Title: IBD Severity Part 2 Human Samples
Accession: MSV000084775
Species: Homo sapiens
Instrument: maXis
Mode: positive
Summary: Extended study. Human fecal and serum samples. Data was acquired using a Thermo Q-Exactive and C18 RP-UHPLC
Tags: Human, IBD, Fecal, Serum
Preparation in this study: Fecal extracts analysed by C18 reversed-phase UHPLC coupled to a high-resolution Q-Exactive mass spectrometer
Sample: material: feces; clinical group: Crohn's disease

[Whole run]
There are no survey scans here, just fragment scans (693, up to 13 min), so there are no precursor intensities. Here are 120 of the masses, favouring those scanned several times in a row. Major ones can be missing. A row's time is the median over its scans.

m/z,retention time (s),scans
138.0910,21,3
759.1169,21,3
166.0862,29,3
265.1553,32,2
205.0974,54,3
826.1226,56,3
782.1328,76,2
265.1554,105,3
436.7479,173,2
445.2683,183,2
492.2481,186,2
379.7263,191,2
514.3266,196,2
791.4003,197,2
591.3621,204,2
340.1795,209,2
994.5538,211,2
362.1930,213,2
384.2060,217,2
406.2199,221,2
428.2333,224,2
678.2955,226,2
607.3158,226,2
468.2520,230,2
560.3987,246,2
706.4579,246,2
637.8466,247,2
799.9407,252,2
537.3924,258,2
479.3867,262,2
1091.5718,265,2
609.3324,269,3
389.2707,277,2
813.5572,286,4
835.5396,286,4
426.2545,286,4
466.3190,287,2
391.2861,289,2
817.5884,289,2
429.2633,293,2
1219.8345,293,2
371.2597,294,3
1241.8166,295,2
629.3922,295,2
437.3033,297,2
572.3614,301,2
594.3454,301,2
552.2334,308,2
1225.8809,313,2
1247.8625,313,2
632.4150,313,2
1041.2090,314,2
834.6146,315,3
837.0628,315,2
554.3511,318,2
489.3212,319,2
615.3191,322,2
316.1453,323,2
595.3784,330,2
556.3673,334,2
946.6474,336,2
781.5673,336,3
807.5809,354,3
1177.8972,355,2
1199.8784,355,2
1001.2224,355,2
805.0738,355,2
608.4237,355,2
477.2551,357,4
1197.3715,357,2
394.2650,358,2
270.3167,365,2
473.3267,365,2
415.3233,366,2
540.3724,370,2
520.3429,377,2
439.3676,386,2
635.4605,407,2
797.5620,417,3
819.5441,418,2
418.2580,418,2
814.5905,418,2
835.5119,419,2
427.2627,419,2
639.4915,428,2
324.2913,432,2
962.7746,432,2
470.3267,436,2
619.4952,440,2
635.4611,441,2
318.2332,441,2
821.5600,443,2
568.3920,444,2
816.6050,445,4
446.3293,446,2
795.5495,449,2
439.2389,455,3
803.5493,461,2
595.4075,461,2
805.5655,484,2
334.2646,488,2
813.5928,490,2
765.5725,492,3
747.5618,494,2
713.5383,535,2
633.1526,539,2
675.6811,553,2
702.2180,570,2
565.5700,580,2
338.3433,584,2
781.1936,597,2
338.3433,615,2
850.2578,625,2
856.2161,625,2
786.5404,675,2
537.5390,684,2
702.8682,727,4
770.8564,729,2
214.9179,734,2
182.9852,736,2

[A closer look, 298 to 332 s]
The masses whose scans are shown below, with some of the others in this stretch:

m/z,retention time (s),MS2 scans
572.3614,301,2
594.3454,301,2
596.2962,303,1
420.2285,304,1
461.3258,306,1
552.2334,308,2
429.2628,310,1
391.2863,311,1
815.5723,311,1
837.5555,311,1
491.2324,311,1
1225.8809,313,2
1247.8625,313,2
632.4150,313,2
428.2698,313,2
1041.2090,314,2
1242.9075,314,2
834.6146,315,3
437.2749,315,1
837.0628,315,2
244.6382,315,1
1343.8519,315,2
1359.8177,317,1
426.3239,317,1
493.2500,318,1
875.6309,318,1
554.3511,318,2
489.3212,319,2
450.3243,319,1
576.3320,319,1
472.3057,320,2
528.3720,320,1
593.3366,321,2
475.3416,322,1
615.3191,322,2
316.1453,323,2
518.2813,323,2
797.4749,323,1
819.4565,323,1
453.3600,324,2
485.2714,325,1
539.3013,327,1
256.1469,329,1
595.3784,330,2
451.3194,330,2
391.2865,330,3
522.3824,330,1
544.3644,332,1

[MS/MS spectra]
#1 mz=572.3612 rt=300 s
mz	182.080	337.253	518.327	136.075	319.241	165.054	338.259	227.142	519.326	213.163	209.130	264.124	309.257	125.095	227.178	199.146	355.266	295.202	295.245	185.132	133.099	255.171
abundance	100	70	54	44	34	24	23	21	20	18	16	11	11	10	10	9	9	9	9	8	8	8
Neutral formula C33H49NO7 ([M+H]+); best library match Tyr-CA, SMILES CC(CCC(=O)NC(Cc1ccc(O)cc1)C(=O)O)C1CCC2C3C(O)CC4CC(O)CCC4(C)C3CC(O)C12C.
Peaks:
- 136.075: C8H10NO+ tyrosine immonium
- 165.054: C9H9O3+ (*C(Cc1ccc(O)cc1)C(=O)O)
- 182.080: C9H12NO3+ (*NC(Cc1ccc(O)cc1)C(=O)O)
- 185.132: C14H17+
- 199.146: C15H19+
- 209.130: C16H17+
- 213.163: C16H21+
- 227.142: C16H19O+
- 227.178: C17H23+
- 295.202: C21H27O+
- 309.257: C23H33+
- 319.241: C24H31+
- 338.259: C24H34O+•
- 519.326: C30H47O7+ (C3H3N lost)

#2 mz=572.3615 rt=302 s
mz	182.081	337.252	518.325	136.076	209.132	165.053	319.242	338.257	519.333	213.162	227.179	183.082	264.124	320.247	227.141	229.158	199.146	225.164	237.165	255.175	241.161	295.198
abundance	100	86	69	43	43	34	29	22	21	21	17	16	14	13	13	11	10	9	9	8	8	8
Tyr-CA, C33H49NO7, [M+H]+, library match (level 2). SMILES CC(CCC(=O)NC(Cc1ccc(O)cc1)C(=O)O)C1CCC2C3C(O)CC4CC(O)CCC4(C)C3CC(O)C12C.
Peaks:
- 165.053: C9H9O3+ (*C(Cc1ccc(O)cc1)C(=O)O)
- 182.081: C9H12NO3+ (*NC(Cc1ccc(O)cc1)C(=O)O)
- 199.146: C15H19+
- 213.162: C16H21+
- 225.164: C17H21+
- 227.141: C16H19O+
- 227.179: C17H23+
- 229.158: C16H21O+
- 319.242: C24H31+
- 518.325: C33H44NO4+ (3 H2O lost)
- 519.333: C33H45NO4+•

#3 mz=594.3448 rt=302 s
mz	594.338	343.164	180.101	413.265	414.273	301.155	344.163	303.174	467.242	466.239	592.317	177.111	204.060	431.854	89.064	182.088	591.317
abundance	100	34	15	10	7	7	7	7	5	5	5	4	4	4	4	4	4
Elutes with scan 1, and together they fit one molecule, C33H49NO7, as [M+H]+ there and [M+Na]+ here. [M+Na]+ of C33H49NO7: Tyr-CA, CC(CCC(=O)NC(Cc1ccc(O)cc1)C(=O)O)C1CCC2C3C(O)CC4CC(O)CCC4(C)C3CC(O)C12C, or an isomer much like it. This ion alone may not settle the call. (p = 0.91).
Peaks:
- 180.101: C10H14NO2+
- 343.164: C22H24NaO2+
- 344.163: C14H27NNaO7+
- 414.273: C27H37NNaO+
- 467.242: C28H35O6+
- 594.338: precursor

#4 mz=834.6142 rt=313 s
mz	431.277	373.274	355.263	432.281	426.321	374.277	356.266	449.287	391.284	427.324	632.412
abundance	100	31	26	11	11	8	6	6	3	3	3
Ion formula C48H84NO10+; adduct and structure open. (p = 0.97).
Peaks:
- 373.274: C27H35N+•
- 426.321: C24H44NO5+
- 431.277: C26H39O5+
- 449.287: C26H41O6+

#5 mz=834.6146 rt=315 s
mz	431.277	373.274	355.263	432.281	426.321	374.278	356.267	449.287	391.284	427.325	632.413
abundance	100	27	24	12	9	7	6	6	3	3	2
Ion formula C48H84NO10+; adduct and structure open. (p = 0.97). Likely class: Steroids and steroid derivatives.
Peaks:
- 373.274: C27H35N+•
- 426.321: C24H44NO5+
- 431.277: C26H39O5+
- 449.287: C26H41O6+

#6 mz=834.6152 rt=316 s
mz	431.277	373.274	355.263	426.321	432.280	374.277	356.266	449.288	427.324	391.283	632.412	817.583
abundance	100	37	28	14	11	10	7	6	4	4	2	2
Ion formula C48H84NO10+; adduct and structure open. (p = 0.97).
Peaks:
- 373.274: C27H35N+•
- 431.277: C26H39O5+
- 449.288: C26H41O6+

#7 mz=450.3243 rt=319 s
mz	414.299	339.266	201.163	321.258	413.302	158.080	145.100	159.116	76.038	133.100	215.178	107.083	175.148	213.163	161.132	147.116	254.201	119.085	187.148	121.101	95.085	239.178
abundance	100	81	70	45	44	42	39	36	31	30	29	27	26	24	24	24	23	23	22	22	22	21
Level 3: C26H43NO5 | [M+H]+ | Glycoursodeoxycholic acid or isomer | CC(CCC(=O)NCC(=O)O)C1CCC2C3C(O)CC4CC(O)CCC4(C)C3CCC12C The spectrum does not separate it from glycodeoxycholic acid (CC(CCC(=O)NCC(=O)O)C1CCC2C3CCC4CC(O)CCC4(C)C3CC(O)C12C).
Peaks:
- 76.038: C2H6NO2+
- 95.085: C7H11+
- 119.085: C9H11+
- 121.101: C9H13+
- 133.100: C10H13+
- 145.100: C11H13+
- 147.116: C11H15+
- 158.080: C7H12NO3+
- 159.116: C12H15+
- 161.132: C12H17+
- 187.148: C14H19+
- 201.163: C15H21+
- 213.163: C16H21+
- 215.178: C16H23+
- 239.178: C18H23+
- 339.266: C24H35O+
- 414.299: C26H40NO3+ (2 H2O lost)

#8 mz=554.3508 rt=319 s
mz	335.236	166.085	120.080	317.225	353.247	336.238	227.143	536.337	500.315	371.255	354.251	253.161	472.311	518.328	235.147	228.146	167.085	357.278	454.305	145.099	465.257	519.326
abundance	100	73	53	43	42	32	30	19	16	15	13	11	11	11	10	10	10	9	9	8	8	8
Likely formula C33H47NO6 ([M+H]+, ion C33H48NO6+). (p = 0.86).
Ranked candidates for C33H47NO6 [M+H]+:
- CC(CCC(=O)NC(Cc1ccccc1)C(=O)O)C1CCC2C3C(=O)CC4CC(O)CCC4(C)C3CC(O)C12C (in silico) 0.20
- something else 0.80
Peaks:
- 120.080: C8H10N+
- 145.099: C11H13+
- 166.085: C9H12NO2+
- 167.085: C13H11+
- 227.143: C16H19O+
- 235.147: C18H19+
- 317.225: C24H29+
- 335.236: C24H31O+
- 357.278: C24H37O2+
- 371.255: C24H35O3+
- 500.315: C33H42NO3+ (3 H2O lost)

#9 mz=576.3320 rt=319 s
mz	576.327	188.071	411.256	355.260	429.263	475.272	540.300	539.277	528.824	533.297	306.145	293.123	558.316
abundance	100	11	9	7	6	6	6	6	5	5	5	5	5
Elutes with scan 8, and together they fit one molecule, C33H47NO6, as [M+H]+ there and [M+Na]+ here. So this ion is probably C33H47NNaO6+.

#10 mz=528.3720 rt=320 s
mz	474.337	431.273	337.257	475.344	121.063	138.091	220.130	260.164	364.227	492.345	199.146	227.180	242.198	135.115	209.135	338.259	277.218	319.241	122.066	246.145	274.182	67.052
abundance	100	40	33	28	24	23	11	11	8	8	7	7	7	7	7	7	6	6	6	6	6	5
Likely formula C32H49NO5 ([M+H]+, ion C32H50NO5+).

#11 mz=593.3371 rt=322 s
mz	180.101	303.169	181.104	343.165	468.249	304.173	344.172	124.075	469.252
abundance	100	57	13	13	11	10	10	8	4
Tentatively Urobilinogen, CCC1=C(C)C(Cc2[nH]c(Cc3[nH]c(CC4NC(=O)C(C)=C4CC)c(C)c3CCC(=O)O)c(CCC(=O)O)c2C)NC1=O (C33H44N4O6, [M+H]+). (p = 0.69). Likely class: Tetrapyrroles and derivatives.
Ranked candidates for C33H44N4O6 [M+H]+:
- Urobilinogen, CCC1=C(C)C(Cc2[nH]c(Cc3[nH]c(CC4NC(=O)C(C)=C4CC)c(C)c3CCC(=O)O)c(CCC(=O)O)c2C)NC1=O 0.69
- CCC1=C(C)C(Cc2[nH]c(Cc3[nH]c(CC4NC(=O)C(CC)=C4C)c(C)c3CCC(=O)O)c(CCC(=O)O)c2C)NC1=O 0.06
- something else 0.25
Peaks:
- 124.075: C7H10NO+
- 180.101: C10H14NO2+
- 303.169: C17H23N2O3+
- 344.172: C22H22N3O+
- 468.249: C31H34NO3+

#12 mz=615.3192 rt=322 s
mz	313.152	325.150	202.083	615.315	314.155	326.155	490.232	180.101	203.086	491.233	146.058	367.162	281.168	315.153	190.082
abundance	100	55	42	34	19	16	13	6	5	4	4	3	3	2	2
Appears at about the same time as scan 11, and the two masses fit one molecule, C33H44N4O6, as [M+H]+ there and [M+Na]+ here. Tentatively Urobilinogen, CCC1=C(C)C(Cc2[nH]c(Cc3[nH]c(CC4NC(=O)C(C)=C4CC)c(C)c3CCC(=O)O)c(CCC(=O)O)c2C)NC1=O (C33H44N4O6, [M+Na]+). (p = 0.55). Likely class: Tetrapyrroles and derivatives.
Ranked candidates for C33H44N4O6 [M+Na]+:
- Urobilinogen, CCC1=C(C)C(Cc2[nH]c(Cc3[nH]c(CC4NC(=O)C(C)=C4CC)c(C)c3CCC(=O)O)c(CCC(=O)O)c2C)NC1=O 0.55
- CCC1=C(C)C(Cc2[nH]c(Cc3[nH]c(CC4NC(=O)C(CC)=C4C)c(C)c3CCC(=O)O)c(CCC(=O)O)c2C)NC1=O 0.16
- something else 0.29
Peaks:
- 180.101: C10H14NO2+
- 202.083: C10H13NNaO2+
- 615.315: precursor

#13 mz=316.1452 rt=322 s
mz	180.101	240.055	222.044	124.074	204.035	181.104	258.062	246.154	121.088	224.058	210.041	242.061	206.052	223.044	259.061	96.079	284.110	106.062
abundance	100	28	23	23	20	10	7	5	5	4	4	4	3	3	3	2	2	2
Probably not a sample metabolite as such: calcium adduct ion, CaC13H26NO5+. (p = 0.51)

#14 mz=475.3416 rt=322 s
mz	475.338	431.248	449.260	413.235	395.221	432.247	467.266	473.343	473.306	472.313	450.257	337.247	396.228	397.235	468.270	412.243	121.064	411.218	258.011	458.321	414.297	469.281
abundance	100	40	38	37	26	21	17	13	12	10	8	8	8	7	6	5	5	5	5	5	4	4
Best ion formula, uncertain: C27H48NaO5+. This ion alone may not settle the call. Much of the strong signal is not assigned to this ion.

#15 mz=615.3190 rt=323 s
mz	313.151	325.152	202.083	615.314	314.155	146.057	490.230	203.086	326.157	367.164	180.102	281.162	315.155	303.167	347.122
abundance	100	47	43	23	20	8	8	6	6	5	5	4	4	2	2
Appears at about the same time as scan 11, and the two masses fit one molecule, C33H44N4O6, as [M+H]+ there and [M+Na]+ here. [M+Na]+ of C33H44N4O6, probably Urobilinogen, CCC1=C(C)C(Cc2[nH]c(Cc3[nH]c(CC4NC(=O)C(C)=C4CC)c(C)c3CCC(=O)O)c(CCC(=O)O)c2C)NC1=O. (p = 0.72).
Ranked candidates for C33H44N4O6 [M+Na]+:
- Urobilinogen, CCC1=C(C)C(Cc2[nH]c(Cc3[nH]c(CC4NC(=O)C(C)=C4CC)c(C)c3CCC(=O)O)c(CCC(=O)O)c2C)NC1=O 0.72
- CCC1=C(C)C(Cc2[nH]c(Cc3[nH]c(CC4NC(=O)C(CC)=C4C)c(C)c3CCC(=O)O)c(CCC(=O)O)c2C)NC1=O 0.08
- something else 0.20
Peaks:
- 146.057: C7H9NNaO+
- 202.083: C10H13NNaO2+
- 615.314: precursor

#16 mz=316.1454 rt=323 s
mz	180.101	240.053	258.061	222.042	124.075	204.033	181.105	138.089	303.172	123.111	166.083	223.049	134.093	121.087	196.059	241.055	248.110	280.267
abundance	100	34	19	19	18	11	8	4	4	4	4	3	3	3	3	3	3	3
Probably not a sample metabolite as such: calcium adduct ion, CaC13H26NO5+. (p = 0.51)

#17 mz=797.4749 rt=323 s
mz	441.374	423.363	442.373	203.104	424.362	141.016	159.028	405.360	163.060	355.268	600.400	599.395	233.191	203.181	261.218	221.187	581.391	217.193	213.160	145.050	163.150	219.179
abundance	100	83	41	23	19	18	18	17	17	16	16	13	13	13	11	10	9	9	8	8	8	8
Ion formula C42H69O14+; adduct and structure open. A better scan would help confirm this.

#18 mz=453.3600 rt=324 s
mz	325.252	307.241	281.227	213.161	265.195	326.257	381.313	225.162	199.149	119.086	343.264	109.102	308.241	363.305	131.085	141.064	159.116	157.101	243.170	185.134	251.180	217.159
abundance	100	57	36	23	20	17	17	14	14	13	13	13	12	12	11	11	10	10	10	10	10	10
Low-mass fragments fit 159.116 C12H15+, 157.101 C12H13+, 131.085 C10H11+.

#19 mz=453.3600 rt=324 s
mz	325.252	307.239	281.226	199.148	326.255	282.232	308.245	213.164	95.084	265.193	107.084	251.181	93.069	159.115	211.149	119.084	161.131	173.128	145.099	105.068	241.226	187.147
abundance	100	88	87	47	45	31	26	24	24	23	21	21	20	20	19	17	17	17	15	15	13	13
Low-mass fragments fit 161.131 C12H17+, 93.069 C7H9+.

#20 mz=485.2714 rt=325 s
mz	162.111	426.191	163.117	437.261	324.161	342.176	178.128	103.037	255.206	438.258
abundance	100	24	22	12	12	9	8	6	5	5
Precursor loses CH4S to 437.261, C3H9N to 426.191.

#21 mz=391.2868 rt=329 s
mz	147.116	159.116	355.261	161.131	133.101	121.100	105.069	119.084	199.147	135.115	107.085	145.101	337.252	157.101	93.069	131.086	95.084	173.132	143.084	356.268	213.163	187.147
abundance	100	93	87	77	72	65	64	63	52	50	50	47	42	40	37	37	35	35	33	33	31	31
Ion formula C24H39O4+; adduct and structure open. (p = 1.00).
Peaks:
- 93.069: C7H9+
- 105.069: C8H9+
- 107.085: C8H11+
- 119.084: C9H11+
- 121.100: C9H13+
- 133.101: C10H13+
- 135.115: C10H15+
- 143.084: C11H11+
- 147.116: C11H15+
- 159.116: C12H15+
- 161.131: C12H17+
- 173.132: C13H17+
- 187.147: C14H19+
- 199.147: C15H19+
- 213.163: C16H21+
- 337.252: C24H33O+ (3 H2O lost)
- 355.261: C24H35O2+ (2 H2O lost)
- 356.268: C24H36O2+•

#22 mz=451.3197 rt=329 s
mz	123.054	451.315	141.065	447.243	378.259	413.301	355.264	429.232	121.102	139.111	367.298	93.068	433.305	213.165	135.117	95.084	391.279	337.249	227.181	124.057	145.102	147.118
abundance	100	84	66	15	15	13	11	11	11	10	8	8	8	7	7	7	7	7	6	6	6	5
Low-mass fragments fit 141.065 C6H9N2O2+, 135.117 C10H15+.

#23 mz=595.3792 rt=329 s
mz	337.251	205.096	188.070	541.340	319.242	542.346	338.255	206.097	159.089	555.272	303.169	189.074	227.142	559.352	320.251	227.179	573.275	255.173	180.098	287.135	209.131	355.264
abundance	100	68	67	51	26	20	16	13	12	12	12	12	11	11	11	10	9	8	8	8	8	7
C35H50N2O6, [M+H]+: Trp-CA or an isomer (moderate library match). CC(CCC(=O)NC(Cc1c[nH]c2ccccc12)C(=O)O)C1CCC2C3C(O)CC4CC(O)CCC4(C)C3CC(O)C12C.
Peaks:
- 188.070: C11H10NO2+
- 205.096: C11H13N2O2+
- 209.131: C16H17+
- 227.142: C16H19O+
- 227.179: C17H23+
- 255.173: C18H23O+
- 337.251: C24H33O+
- 541.340: C35H45N2O3+ (3 H2O lost)
- 559.352: C35H47N2O4+ (2 H2O lost)

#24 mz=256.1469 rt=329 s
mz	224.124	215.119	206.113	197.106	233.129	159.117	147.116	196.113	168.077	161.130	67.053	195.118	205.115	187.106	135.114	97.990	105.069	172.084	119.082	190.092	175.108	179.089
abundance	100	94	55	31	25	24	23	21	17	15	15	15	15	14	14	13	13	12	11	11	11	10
Low-mass fragments fit 147.116 C11H15+, 105.069 C8H9+.

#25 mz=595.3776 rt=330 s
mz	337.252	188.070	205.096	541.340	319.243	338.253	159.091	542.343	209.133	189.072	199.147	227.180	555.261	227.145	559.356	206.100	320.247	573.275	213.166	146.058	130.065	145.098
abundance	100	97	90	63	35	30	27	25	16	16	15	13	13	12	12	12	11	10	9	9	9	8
Trp-CA, C35H50N2O6, [M+H]+, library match (level 2). SMILES CC(CCC(=O)NC(Cc1c[nH]c2ccccc12)C(=O)O)C1CCC2C3C(O)CC4CC(O)CCC4(C)C3CC(O)C12C.
Peaks:
- 130.065: C9H8N+ indolylmethyl (quinolinium)
- 146.058: C9H8NO+
- 159.091: C10H11N2+ tryptophan immonium
- 188.070: C11H10NO2+ (*C(Cc1c[nH]c2ccccc12)C(=O)O)
- 199.147: C15H19+
- 205.096: C11H13N2O2+ (*NC(Cc1c[nH]c2ccccc12)C(=O)O)
- 337.252: C24H33O+
- 541.340: C35H45N2O3+ (3 H2O lost)

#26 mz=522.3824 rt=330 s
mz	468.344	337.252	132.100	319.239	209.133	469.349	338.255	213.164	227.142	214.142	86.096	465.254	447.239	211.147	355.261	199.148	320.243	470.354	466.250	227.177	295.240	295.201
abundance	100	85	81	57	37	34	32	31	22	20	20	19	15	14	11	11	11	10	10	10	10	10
Ion formula C30H52NO6+; adduct and structure open. A better scan would help confirm this.

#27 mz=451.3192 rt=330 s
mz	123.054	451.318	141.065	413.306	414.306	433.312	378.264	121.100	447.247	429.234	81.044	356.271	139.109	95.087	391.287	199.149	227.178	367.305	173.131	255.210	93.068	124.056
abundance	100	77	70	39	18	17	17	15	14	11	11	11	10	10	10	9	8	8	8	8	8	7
Low-mass fragments fit 173.131 C13H17+, 141.065 C6H9N2O2+, 121.100 C9H13+, 81.044 C4H5N2+.

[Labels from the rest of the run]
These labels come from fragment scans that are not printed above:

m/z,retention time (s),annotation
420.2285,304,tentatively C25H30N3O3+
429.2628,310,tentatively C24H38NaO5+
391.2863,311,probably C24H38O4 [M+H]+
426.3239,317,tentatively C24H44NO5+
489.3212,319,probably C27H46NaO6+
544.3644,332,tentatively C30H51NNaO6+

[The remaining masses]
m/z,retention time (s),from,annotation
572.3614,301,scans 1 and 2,"putatively Tyr-CA, C33H49NO7 [M+H]+"
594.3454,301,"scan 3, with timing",probably [M+Na]+ of the molecule that gives 572.3614 (putatively Tyr-CA)
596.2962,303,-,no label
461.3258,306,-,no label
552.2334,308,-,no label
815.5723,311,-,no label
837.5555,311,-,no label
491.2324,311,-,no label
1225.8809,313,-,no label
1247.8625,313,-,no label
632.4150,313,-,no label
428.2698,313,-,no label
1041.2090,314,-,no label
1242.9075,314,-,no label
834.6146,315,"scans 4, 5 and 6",C48H84NO10+
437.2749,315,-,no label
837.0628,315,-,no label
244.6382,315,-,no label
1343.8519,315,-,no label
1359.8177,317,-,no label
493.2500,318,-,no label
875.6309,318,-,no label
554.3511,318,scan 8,probably C33H47NO6 [M+H]+
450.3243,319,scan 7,"tentatively Glycoursodeoxycholic acid or an isomer, C26H43NO5 [M+H]+"
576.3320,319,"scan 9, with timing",probably [M+Na]+ of the molecule that gives 554.3511 (C33H47NO6)
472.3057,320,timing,probably [M+Na]+ of the molecule that gives 450.3243 (tentatively Glycoursodeoxycholic acid or an isomer)
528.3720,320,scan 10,probably C32H49NO5 [M+H]+
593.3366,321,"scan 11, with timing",probably [M+H]+ of the molecule that gives 615.3191 (likely Urobilinogen)
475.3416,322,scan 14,tentatively C27H48NaO5+ (the spectrum may be mixed)
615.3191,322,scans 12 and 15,"likely Urobilinogen, C33H44N4O6 [M+Na]+"
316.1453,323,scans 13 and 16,probably a calcium adduct ion
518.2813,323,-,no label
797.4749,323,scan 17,probably C42H69O14+
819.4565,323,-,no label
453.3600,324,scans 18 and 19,no label
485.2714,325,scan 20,no label
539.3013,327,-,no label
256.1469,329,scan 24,no label
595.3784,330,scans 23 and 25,"putatively Trp-CA, C35H50N2O6 [M+H]+"
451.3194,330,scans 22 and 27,no label
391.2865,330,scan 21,C24H39O4+
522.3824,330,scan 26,probably C30H52NO6+

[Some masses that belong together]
- At 301 s, 2 masses probably come from one molecule, putatively Tyr-CA (C33H49NO7): 572.3614 [M+H]+ and 594.3454 [M+Na]+.
- At 318 s, 2 masses probably come from one molecule, C33H47NO6: 554.3511 [M+H]+ and 576.3320 [M+Na]+.
- At 319 s, 2 masses probably come from one molecule, tentatively Glycoursodeoxycholic acid or an isomer (C26H43NO5): 450.3243 [M+H]+ and 472.3057 [M+Na]+.
- At 322 s, 2 masses probably come from one molecule, likely Urobilinogen (C33H44N4O6): 615.3191 [M+Na]+ and 593.3366 [M+H]+.